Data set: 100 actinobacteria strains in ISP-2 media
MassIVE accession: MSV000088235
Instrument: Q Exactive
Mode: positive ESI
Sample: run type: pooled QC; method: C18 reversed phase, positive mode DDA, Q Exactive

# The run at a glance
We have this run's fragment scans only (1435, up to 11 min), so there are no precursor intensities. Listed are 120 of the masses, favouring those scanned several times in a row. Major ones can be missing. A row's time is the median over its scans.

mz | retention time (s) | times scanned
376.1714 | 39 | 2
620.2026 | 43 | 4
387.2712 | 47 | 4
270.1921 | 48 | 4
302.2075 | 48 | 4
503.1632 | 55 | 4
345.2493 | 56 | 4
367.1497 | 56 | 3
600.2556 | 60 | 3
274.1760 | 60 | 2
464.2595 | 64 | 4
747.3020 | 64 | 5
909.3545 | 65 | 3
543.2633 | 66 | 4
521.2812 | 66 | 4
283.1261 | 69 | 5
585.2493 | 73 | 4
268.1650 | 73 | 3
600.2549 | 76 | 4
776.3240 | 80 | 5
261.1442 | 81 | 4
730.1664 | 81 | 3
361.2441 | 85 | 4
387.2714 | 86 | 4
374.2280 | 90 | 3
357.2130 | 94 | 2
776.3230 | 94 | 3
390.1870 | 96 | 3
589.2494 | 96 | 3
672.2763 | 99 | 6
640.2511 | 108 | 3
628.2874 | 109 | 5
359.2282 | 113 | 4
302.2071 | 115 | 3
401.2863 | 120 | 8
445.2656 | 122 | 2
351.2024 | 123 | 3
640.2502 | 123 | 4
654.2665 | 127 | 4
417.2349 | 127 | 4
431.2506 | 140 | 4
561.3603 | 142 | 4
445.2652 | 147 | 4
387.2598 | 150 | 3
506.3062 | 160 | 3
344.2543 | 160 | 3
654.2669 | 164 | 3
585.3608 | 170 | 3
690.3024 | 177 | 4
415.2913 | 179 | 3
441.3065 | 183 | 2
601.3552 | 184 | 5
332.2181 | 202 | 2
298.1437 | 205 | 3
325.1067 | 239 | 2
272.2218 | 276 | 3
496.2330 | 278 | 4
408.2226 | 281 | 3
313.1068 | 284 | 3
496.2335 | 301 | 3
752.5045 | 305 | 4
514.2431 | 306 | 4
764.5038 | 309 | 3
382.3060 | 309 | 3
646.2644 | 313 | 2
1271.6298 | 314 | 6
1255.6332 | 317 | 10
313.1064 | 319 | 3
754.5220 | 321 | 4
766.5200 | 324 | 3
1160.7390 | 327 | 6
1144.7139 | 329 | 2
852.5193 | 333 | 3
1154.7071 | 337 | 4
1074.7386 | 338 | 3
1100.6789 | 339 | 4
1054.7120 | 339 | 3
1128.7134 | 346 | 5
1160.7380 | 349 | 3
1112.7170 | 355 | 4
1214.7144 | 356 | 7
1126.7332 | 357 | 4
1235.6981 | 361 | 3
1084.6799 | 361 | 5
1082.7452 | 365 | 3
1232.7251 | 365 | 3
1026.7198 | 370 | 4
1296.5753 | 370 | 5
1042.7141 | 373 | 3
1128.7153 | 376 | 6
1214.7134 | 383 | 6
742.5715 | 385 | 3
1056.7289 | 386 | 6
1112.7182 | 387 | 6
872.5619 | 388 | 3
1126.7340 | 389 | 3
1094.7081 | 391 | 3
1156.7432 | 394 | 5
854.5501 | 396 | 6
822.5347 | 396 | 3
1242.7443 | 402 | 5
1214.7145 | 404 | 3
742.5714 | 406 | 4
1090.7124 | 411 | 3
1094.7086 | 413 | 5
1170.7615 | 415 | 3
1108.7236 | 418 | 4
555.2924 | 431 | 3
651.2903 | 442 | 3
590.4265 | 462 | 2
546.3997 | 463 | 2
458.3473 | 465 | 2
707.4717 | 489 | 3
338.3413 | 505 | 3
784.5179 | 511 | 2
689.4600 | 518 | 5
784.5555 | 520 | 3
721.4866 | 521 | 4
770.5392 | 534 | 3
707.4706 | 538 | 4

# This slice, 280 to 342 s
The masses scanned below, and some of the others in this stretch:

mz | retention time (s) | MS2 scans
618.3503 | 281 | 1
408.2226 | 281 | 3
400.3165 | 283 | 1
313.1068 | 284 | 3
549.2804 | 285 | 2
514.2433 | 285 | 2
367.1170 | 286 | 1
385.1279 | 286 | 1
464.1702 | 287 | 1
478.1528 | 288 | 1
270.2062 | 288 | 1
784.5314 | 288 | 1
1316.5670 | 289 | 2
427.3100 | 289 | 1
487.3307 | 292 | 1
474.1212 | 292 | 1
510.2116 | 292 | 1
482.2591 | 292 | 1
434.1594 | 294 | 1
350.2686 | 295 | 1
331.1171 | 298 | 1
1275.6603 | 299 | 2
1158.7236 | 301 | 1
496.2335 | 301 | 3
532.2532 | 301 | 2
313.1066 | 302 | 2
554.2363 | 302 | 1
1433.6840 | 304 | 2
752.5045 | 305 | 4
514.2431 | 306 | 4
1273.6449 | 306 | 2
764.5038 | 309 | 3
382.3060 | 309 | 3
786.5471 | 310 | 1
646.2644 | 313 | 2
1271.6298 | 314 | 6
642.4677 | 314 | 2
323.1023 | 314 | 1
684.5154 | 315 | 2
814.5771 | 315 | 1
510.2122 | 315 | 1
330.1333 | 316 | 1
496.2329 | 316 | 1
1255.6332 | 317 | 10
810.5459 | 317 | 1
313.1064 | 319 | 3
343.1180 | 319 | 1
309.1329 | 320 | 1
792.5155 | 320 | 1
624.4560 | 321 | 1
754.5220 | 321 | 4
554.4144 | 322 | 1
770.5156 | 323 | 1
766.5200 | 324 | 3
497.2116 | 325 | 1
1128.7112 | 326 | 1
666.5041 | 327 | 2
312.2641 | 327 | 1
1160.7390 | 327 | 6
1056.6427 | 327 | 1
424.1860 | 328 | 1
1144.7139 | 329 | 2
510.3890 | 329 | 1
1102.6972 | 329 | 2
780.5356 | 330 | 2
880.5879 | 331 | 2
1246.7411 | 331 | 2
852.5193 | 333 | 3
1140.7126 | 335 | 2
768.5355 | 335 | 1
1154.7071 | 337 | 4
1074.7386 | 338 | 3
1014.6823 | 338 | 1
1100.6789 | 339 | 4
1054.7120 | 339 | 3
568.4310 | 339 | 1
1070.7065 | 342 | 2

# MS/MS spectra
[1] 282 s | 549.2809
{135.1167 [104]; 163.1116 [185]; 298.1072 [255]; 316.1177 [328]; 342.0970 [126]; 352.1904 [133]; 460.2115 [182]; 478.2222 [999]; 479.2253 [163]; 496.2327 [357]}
Likely formula C28H37NO9 ([M+NH4]+, ion C28H41N2O9+).
Assigned peaks: 135.1167 C10H15+; 163.1116 C11H15O+; 298.1072 C17H16NO4+; 316.1177 C17H18NO5+; 352.1904 C22H26NO3+ loss of C6H15NO6; 460.2115 C28H30NO5+; 478.2222 C28H32NO6+; 496.2327 C28H34NO7+ loss of 2 H2O + NH3

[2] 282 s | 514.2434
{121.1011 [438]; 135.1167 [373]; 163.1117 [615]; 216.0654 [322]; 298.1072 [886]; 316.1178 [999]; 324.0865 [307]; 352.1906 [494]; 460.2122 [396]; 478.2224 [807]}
Appears at about the same time as scan 1, and together they fit one molecule, C28H37NO9, as [M+NH4]+ there and [M+H-H2O]+ here. So this ion is probably C28H36NO8+.
Assigned peaks: 121.1011 C9H13+; 135.1167 C10H15+; 163.1117 C11H15O+; 216.0654 C12H10NO3+; 298.1072 C17H16NO4+; 316.1178 C17H18NO5+ loss of C11H18O3; 324.0865 C18H14NO5+ loss of C10H22O3; 352.1906 C22H26NO3+ loss of C6H10O5; 460.2122 C28H30NO5+ loss of 3 H2O; 478.2224 C28H32NO6+ loss of 2 H2O
Structure candidates for C28H35NO8 [M+H]+, most likely first: CCC1C=CC(O)C(C)OC(=O)C(C)=CCC(=O)Nc2cc(O)cc3c2OC2(CC1)CC(=O)C(C)C3O2 (0.10); CCC1C=CC(C(C)O)OC(=O)C(C)=CCC(=O)Nc2cc(O)cc3c2OC2(CC1)CC(=O)C(C)C3O2 (0.04); none of these (0.86)

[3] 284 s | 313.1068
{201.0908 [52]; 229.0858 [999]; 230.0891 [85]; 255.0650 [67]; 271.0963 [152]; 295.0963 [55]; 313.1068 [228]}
The ion is C18H17O5+.
Assigned peaks: 201.0908 C13H13O2+ loss of C5H4O3; 229.0858 C14H13O3+ loss of C4H4O2; 255.0650 C15H11O4+ loss of C3H6O; 271.0963 C16H15O4+ loss of C2H2O; 295.0963 C18H15O4+ loss of H2O; 313.1068 C18H17O5+ (precursor)

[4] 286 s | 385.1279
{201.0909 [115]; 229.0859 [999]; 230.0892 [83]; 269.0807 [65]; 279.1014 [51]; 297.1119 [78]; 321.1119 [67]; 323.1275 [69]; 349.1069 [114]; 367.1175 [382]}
The ion is C21H21O7+.
Assigned peaks: 201.0909 C13H13O2+ loss of C8H8O5; 229.0859 C14H13O3+ loss of C7H8O4; 269.0807 C16H13O4+ loss of C5H8O3; 279.1014 C18H15O3+ loss of C3H6O4; 297.1119 C18H17O4+ loss of C3H4O3; 321.1119 C20H17O4+ loss of CH2O2 + H2O; 323.1275 C20H19O4+ loss of CH2O3; 349.1069 C21H17O5+ loss of 2 H2O; 367.1175 C21H19O6+ loss of H2O

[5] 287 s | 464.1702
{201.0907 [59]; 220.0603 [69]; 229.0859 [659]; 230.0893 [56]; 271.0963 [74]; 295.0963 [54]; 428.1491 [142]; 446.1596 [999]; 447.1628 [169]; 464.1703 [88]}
Likely formula C26H25NO7 ([M+H]+, ion C26H26NO7+).
Assigned peaks: 201.0907 C13H13O2+; 220.0603 C11H10NO4+; 229.0859 C14H13O3+; 271.0963 C16H15O4+ loss of C10H11NO3; 295.0963 C18H15O4+ loss of C8H11NO3; 428.1491 C26H22NO5+ loss of 2 H2O; 446.1596 C26H24NO6+ loss of H2O; 464.1703 C26H26NO7+ (precursor)

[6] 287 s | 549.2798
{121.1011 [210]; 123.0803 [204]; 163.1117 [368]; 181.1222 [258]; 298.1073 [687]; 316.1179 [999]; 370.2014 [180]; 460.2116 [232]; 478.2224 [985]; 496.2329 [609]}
Likely formula C28H37NO9 ([M+NH4]+, ion C28H41N2O9+).
Assigned peaks: 121.1011 C9H13+; 123.0803 C8H11O+; 163.1117 C11H15O+; 181.1222 C11H17O2+; 298.1073 C17H16NO4+; 316.1179 C17H18NO5+; 370.2014 C22H28NO4+ loss of C6H13NO5; 460.2116 C28H30NO5+; 478.2224 C28H32NO6+; 496.2329 C28H34NO7+ loss of 2 H2O + NH3

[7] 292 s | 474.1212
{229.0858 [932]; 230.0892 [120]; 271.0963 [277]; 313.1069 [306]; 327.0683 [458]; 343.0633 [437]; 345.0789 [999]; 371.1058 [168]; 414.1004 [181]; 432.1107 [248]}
Likely formula C23H23NO8S ([M+H]+, ion C23H24NO8S+).
Assigned peaks: 229.0858 C14H13O3+; 271.0963 C16H15O4+; 313.1069 C18H17O5+ loss of C5H7NO3S; 327.0683 C18H15O4S+ loss of C5H9NO4; 343.0633 C18H15O5S+ loss of C5H9NO3; 345.0789 C18H17O5S+ loss of C5H7NO3; 414.1004 C21H20NO6S+ loss of C2H4O2; 432.1107 C21H22NO7S+ loss of C2H2O

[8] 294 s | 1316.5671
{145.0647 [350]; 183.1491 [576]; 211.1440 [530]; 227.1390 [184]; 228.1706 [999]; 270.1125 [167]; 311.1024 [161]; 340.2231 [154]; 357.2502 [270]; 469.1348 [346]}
Likely formula C62H81N11O21 ([M+H]+, ion C62H82N11O21+).
Assigned peaks: 145.0647 C10H9O+; 183.1491 C10H19N2O+; 211.1440 C11H19N2O2+; 227.1390 C11H19N2O3+; 228.1706 C11H22N3O2+; 270.1125 C16H16NO3+

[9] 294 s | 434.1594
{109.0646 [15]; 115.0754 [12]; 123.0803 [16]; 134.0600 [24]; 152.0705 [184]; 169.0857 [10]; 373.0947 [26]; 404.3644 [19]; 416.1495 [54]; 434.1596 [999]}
Formula only (level 4): ion C25H24NO6+; adduct uncertain.
Assigned peaks: 109.0646 C7H9O+; 115.0754 C6H11O2+; 123.0803 C8H11O+; 134.0600 C8H8NO+; 152.0705 C8H10NO2+; 169.0857 C9H13O3+; 373.0947 C22H15NO5+•; 416.1495 C25H22NO5+ loss of H2O; 434.1596 C25H24NO6+ (precursor)

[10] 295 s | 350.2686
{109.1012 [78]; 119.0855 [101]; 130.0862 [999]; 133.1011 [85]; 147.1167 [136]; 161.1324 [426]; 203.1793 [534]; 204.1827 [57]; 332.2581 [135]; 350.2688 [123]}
The ion is C21H36NO3+.
Assigned peaks: 109.1012 C8H13+; 119.0855 C9H11+; 130.0862 C6H12NO2+; 133.1011 C10H13+; 147.1167 C11H15+; 161.1324 C12H17+ loss of C9H19NO3; 203.1793 C15H23+ loss of C6H13NO3; 332.2581 C21H34NO2+ loss of H2O; 350.2688 C21H36NO3+ (precursor)

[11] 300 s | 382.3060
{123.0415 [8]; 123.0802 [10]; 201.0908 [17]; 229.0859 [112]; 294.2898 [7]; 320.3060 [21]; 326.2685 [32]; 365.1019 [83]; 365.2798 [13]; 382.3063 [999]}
The ion is C21H40N3O3+. A better scan would help confirm this.

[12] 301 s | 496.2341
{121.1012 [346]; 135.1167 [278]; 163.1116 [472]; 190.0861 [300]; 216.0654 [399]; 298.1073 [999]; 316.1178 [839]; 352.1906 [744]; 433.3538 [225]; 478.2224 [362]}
Likely formula C28H33NO7 ([M+H]+, ion C28H34NO7+).
Assigned peaks: 121.1012 C9H13+; 135.1167 C10H15+; 163.1116 C11H15O+; 190.0861 C11H12NO2+; 216.0654 C12H10NO3+; 298.1073 C17H16NO4+ loss of C11H18O3; 316.1178 C17H18NO5+ loss of C11H16O2; 352.1906 C22H26NO3+ loss of C6H8O4; 478.2224 C28H32NO6+ loss of H2O
Structure candidates, most likely first: CCC1C=CC(O)C(C)OC(=O)C(C)=CCC(=O)Nc2cc(O)cc3c2OC(=CC(=O)CC1)C(C)=C3 as [M+H]+ (in silico) (0.07); CCC1C=CC(O)C(C)OC(=O)C(C)=CCC(=O)Nc2cc(O)cc3c2OC2(CC1)CC(=O)C(C)C3O2 as [M+H-H2O]+ (0.06); CCC1C=CC(C(C)O)OC(=O)C(C)=CCC(=O)Nc2cc(O)cc3c2OC2(CC1)CC(=O)C(C)C3O2 as [M+H-H2O]+ (0.04); none of these (0.83)

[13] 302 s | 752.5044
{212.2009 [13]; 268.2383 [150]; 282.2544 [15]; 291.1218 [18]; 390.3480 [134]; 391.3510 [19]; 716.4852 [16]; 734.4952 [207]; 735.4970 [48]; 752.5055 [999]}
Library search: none. Formula: undetermined. Precursor loses H2O to 734.4952.

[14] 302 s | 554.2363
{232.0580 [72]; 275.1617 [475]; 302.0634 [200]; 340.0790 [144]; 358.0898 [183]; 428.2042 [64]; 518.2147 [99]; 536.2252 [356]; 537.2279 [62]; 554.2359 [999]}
Likely formula C28H37NO9 ([M+Na]+, ion C28H37NNaO9+).
Assigned peaks: 232.0580 C10H11NNaO4+; 275.1617 C15H24NaO3+; 302.0634 C13H13NNaO6+; 340.0790 C16H15NNaO6+; 358.0898 C16H17NNaO7+ loss of C12H20O2; 428.2042 C22H31NNaO6+ loss of C6H6O3; 536.2252 C28H35NNaO8+ loss of H2O; 554.2359 C28H37NNaO9+ (precursor)

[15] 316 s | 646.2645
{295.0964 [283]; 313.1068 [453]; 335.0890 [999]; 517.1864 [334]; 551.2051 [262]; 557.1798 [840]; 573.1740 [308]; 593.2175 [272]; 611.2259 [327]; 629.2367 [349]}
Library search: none. Formula: undetermined. Precursor loses NH3 to 629.2367.

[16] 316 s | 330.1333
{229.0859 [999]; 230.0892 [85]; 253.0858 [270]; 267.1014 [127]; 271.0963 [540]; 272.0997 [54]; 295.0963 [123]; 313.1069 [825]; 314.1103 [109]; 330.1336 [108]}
The ion is C18H20NO5+.
Assigned peaks: 229.0859 C14H13O3+ loss of C4H7NO2; 253.0858 C16H13O3+ loss of C2H7NO2; 267.1014 C17H15O3+ loss of CH5NO2; 271.0963 C16H15O4+ loss of C2H5NO; 295.0963 C18H15O4+ loss of H2O + NH3; 313.1069 C18H17O5+ loss of NH3; 330.1336 C18H20NO5+ (precursor)

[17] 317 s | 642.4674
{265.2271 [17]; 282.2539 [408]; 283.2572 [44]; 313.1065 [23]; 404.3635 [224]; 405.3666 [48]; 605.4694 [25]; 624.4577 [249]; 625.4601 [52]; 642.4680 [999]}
Tentative composition C34H64N3O8+.
Assigned peaks: 265.2271 C16H29N2O+; 282.2539 C16H32N3O+; 313.1065 C18H17O5+; 404.3635 C25H46N3O+; 624.4577 C34H62N3O7+ loss of H2O; 642.4680 C34H64N3O8+ (precursor)

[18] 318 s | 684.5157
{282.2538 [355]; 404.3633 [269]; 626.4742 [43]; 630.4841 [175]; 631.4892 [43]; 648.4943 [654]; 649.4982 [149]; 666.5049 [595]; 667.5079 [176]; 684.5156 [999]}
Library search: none. Ranked ion formulas (unconfirmed): C37H70N3O8+ 0.41. Precursor loses H2O to 666.5049, 2 H2O to 648.4943, 3 H2O to 630.4841.

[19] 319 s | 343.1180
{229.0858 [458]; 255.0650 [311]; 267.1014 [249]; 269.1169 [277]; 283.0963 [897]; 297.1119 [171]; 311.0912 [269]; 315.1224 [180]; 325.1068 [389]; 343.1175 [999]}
The ion is C19H19O6+.
Assigned peaks: 229.0858 C14H13O3+ loss of C5H6O3; 255.0650 C15H11O4+ loss of C4H8O2; 267.1014 C17H15O3+ loss of C2H4O3; 269.1169 C17H17O3+ loss of C2H2O3; 283.0963 C17H15O4+ loss of C2H4O2; 297.1119 C18H17O4+ loss of CH2O2; 311.0912 C18H15O5+ loss of CH4O; 315.1224 C18H19O5+ loss of CO; 325.1068 C19H17O5+ loss of H2O; 343.1175 C19H19O6+ (precursor)

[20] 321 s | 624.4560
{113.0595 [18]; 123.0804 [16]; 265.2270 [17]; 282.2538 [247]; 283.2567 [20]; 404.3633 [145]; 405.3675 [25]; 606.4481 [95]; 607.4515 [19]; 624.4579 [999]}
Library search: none. Ranked ion formulas (unconfirmed): C34H62N3O7+ 0.74. If right, neutral C34H61N3O7, [M+H]+. Under C34H62N3O7+: fragment formulas: 606.4481 C34H60N3O6+, 404.3633 C25H46N3O+, 282.2538 C16H32N3O+, 265.2270 C16H29N2O+, 123.0804 C8H11O+, 113.0595 C6H9O2+.

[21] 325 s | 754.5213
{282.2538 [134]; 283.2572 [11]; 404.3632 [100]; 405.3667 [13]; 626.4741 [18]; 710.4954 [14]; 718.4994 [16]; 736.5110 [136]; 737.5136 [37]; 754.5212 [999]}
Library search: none. Ranked ion formulas (unconfirmed): C40H72N3O10+ 0.31. Precursor loses H2O to 736.5110, 2 H2O to 718.4994.

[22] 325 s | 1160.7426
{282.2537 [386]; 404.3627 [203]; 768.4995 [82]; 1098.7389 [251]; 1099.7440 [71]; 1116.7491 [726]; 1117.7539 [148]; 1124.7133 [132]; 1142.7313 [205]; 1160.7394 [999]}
Tentative composition C59H106N3O19+. This ion alone may not settle the call.
Assigned peaks: 282.2537 C16H32N3O+; 404.3627 C25H46N3O+; 768.4995 C40H70N3O11+; 1098.7389 C58H104N3O16+ loss of CH2O3; 1116.7491 C58H106N3O17+ loss of CO2; 1142.7313 C59H104N3O18+ loss of H2O; 1160.7394 C59H106N3O19+ (precursor)

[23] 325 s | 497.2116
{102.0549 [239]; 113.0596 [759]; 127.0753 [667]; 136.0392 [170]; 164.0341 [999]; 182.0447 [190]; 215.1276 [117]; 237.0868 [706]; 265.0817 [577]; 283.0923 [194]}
Likely formula C23H32N2O10 ([M+H]+, ion C23H33N2O10+). Likely class: Benzene and substituted derivatives.
Assigned peaks: 102.0549 C4H8NO2+; 113.0596 C6H9O2+; 127.0753 C7H11O2+; 136.0392 C7H6NO2+; 164.0341 C8H6NO3+; 182.0447 C8H8NO4+; 215.1276 C11H19O4+; 237.0868 C11H13N2O4+; 265.0817 C12H13N2O5+; 283.0923 C12H15N2O6+

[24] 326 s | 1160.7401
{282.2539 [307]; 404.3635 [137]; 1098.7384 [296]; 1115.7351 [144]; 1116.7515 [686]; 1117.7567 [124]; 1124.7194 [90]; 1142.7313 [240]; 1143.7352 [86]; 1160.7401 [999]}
Tentative composition C59H106N3O19+. This ion alone may not settle the call.
Assigned peaks: 282.2539 C16H32N3O+; 404.3635 C25H46N3O+; 1098.7384 C58H104N3O16+ loss of CH2O3; 1116.7515 C58H106N3O17+ loss of CO2; 1124.7194 C59H102N3O17+ loss of 2 H2O; 1142.7313 C59H104N3O18+ loss of H2O; 1160.7401 C59H106N3O19+ (precursor)

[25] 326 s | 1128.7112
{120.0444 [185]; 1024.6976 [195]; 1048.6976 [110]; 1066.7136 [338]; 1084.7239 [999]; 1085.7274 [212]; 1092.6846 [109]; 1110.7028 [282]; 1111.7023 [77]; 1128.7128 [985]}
Tentative composition C58H102N3O18+.
Assigned peaks: 120.0444 C7H6NO+; 1048.6976 C54H100N2O17+•; 1066.7136 C57H100N3O15+ loss of CH2O3; 1084.7239 C57H102N3O16+ loss of CO2; 1110.7028 C58H100N3O17+ loss of H2O; 1128.7128 C58H102N3O18+ (precursor)

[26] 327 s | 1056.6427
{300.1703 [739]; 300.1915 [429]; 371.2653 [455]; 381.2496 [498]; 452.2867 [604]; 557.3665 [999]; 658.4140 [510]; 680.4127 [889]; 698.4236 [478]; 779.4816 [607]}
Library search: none. Formula: undetermined.

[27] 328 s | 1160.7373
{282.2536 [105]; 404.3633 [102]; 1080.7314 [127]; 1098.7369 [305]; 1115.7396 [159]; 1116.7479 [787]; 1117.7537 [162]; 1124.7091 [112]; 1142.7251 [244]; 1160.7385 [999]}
Tentative composition C59H106N3O19+. This ion alone may not settle the call.
Assigned peaks: 282.2536 C16H32N3O+; 404.3633 C25H46N3O+; 1080.7314 C58H102N3O15+ loss of CH4O4; 1115.7396 C58H105N3O17+•; 1116.7479 C58H106N3O17+ loss of CO2; 1160.7385 C59H106N3O19+ (precursor)

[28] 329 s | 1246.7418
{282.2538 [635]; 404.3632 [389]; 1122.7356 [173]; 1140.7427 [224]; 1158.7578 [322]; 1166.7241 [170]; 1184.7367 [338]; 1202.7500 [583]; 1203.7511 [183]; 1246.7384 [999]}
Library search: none. Formula: undetermined. Precursor loses CO2 to 1202.7500.

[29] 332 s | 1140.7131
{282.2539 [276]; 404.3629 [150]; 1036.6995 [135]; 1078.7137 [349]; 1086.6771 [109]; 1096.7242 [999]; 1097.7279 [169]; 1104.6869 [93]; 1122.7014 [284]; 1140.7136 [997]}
Tentative composition C64H102NO16+. A better scan would help confirm this.

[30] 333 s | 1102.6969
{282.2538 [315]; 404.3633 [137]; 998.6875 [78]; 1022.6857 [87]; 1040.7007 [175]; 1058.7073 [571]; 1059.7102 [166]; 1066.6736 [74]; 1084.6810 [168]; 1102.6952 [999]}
Likely formula C56H99N3O18 ([M+H]+, ion C56H100N3O18+).
Assigned peaks: 282.2538 C16H32N3O+; 404.3633 C25H46N3O+; 998.6875 C53H96N3O14+ loss of C3H4O4; 1022.6857 C55H96N3O14+ loss of CH4O4; 1040.7007 C55H98N3O15+ loss of CH2O3; 1058.7073 C55H100N3O16+ loss of CO2; 1102.6952 C56H100N3O18+ (precursor)

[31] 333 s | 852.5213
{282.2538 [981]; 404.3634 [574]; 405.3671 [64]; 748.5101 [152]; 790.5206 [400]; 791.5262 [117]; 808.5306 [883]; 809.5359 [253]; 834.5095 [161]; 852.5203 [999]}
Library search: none. Formula: undetermined. Precursor loses H2O to 834.5095, CO2 to 808.5306.

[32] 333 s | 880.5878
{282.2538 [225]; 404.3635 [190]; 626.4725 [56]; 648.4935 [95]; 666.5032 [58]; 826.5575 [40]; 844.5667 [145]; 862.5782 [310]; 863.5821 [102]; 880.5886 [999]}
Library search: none. Formula: undetermined. Precursor loses H2O to 862.5782, 2 H2O to 844.5667, 3 H2O to 826.5575.

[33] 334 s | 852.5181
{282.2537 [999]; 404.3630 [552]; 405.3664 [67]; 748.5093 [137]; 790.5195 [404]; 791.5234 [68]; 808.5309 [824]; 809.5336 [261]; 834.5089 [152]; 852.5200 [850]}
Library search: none. Formula: undetermined. Precursor loses H2O to 834.5089.

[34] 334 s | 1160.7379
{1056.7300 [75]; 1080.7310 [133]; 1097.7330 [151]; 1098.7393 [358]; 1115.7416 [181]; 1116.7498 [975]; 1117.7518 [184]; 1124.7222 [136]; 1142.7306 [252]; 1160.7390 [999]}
Tentative composition C59H106N3O19+. This ion alone may not settle the call.
Assigned peaks: 1056.7300 C56H102N3O15+ loss of C3H4O4; 1080.7310 C58H102N3O15+ loss of CH4O4; 1098.7393 C58H104N3O16+ loss of CH2O3; 1115.7416 C58H105N3O17+•; 1116.7498 C58H106N3O17+ loss of CO2; 1124.7222 C59H102N3O17+ loss of 2 H2O; 1142.7306 C59H104N3O18+ loss of H2O; 1160.7390 C59H106N3O19+ (precursor)

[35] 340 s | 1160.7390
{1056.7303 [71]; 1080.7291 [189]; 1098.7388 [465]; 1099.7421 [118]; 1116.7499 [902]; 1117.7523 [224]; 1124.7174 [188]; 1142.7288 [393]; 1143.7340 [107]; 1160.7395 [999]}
Tentative composition C59H106N3O19+. This ion alone may not settle the call.
Assigned peaks: 1056.7303 C56H102N3O15+ loss of C3H4O4; 1080.7291 C58H102N3O15+ loss of CH4O4; 1098.7388 C58H104N3O16+ loss of CH2O3; 1116.7499 C58H106N3O17+ loss of CO2; 1124.7174 C59H102N3O17+ loss of 2 H2O; 1142.7288 C59H104N3O18+ loss of H2O; 1160.7395 C59H106N3O19+ (precursor)

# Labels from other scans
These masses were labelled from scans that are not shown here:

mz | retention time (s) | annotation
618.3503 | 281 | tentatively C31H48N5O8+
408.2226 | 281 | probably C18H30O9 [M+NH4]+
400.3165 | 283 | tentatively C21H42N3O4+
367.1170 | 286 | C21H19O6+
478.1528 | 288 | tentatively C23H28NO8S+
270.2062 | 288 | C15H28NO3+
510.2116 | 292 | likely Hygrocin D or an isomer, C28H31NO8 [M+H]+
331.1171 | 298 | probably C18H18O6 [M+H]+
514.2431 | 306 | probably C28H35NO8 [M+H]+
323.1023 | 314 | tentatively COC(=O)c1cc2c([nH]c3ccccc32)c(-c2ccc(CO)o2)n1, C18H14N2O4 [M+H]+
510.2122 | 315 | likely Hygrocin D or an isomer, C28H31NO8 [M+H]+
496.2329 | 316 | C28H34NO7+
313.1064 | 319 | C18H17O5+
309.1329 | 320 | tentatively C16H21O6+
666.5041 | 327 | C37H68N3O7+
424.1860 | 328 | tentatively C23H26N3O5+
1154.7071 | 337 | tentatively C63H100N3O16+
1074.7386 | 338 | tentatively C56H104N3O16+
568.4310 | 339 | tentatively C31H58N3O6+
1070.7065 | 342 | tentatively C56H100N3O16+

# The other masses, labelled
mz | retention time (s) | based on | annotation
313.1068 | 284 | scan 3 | C18H17O5+
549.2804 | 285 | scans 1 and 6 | probably C28H37NO9 [M+NH4]+
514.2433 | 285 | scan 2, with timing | probably [M+H-H2O]+ of the molecule that gives 549.2804 (C28H37NO9)
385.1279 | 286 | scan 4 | C21H21O7+
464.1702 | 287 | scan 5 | probably C26H25NO7 [M+H]+
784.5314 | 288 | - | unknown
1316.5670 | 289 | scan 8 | probably C62H81N11O21 [M+H]+
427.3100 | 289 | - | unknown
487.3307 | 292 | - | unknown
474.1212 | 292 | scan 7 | probably C23H23NO8S [M+H]+
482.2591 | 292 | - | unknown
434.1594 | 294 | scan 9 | C25H24NO6+
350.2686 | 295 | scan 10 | C21H36NO3+
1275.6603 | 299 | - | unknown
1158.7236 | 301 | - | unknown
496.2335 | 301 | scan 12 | probably C28H33NO7 [M+H]+
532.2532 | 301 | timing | probably [M+H]+ of the molecule that gives 554.2363 (C28H37NO9)
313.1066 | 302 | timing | probably [M+H-H2O]+ of the molecule that gives 331.1171 (C18H18O6)
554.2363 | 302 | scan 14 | probably C28H37NO9 [M+Na]+
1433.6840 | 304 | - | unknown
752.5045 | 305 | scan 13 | unknown
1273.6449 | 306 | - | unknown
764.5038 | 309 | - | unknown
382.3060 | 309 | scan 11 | probably C21H40N3O3+
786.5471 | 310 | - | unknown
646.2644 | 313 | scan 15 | unknown
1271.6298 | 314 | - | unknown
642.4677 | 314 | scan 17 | tentatively C34H64N3O8+
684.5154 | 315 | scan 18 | unknown
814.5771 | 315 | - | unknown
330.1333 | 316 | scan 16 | C18H20NO5+
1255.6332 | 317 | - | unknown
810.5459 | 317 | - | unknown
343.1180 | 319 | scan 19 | C19H19O6+
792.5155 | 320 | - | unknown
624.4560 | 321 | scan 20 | unknown
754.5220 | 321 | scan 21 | unknown
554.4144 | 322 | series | likely an ethoxylated polymer, in a series with steps of C2H4O
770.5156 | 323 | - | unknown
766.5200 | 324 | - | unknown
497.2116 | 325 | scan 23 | probably C23H32N2O10 [M+H]+
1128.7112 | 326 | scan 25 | tentatively C58H102N3O18+
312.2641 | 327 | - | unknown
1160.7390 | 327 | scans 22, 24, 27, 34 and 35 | tentatively C59H106N3O19+
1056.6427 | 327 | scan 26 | unknown
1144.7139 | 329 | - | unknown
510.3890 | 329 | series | likely an ethoxylated polymer, in a series with steps of C2H4O
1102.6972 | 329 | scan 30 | probably C56H99N3O18 [M+H]+
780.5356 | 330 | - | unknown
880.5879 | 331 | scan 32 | unknown
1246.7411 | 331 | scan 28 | unknown
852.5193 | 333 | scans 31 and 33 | unknown
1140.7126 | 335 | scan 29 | tentatively C64H102NO16+
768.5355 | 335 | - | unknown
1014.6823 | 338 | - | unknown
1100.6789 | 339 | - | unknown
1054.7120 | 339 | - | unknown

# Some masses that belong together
- At 285 s, 2 masses probably come from one molecule, C28H37NO9: 549.2804 [M+NH4]+ and 514.2433 [M+H-H2O]+.
- At 298 s, 2 masses probably come from one molecule, C18H18O6: 331.1171 [M+H]+ and 313.1066 [M+H-H2O]+.
- At 302 s, 2 masses probably come from one molecule, C28H37NO9: 554.2363 [M+Na]+ and 532.2532 [M+H]+.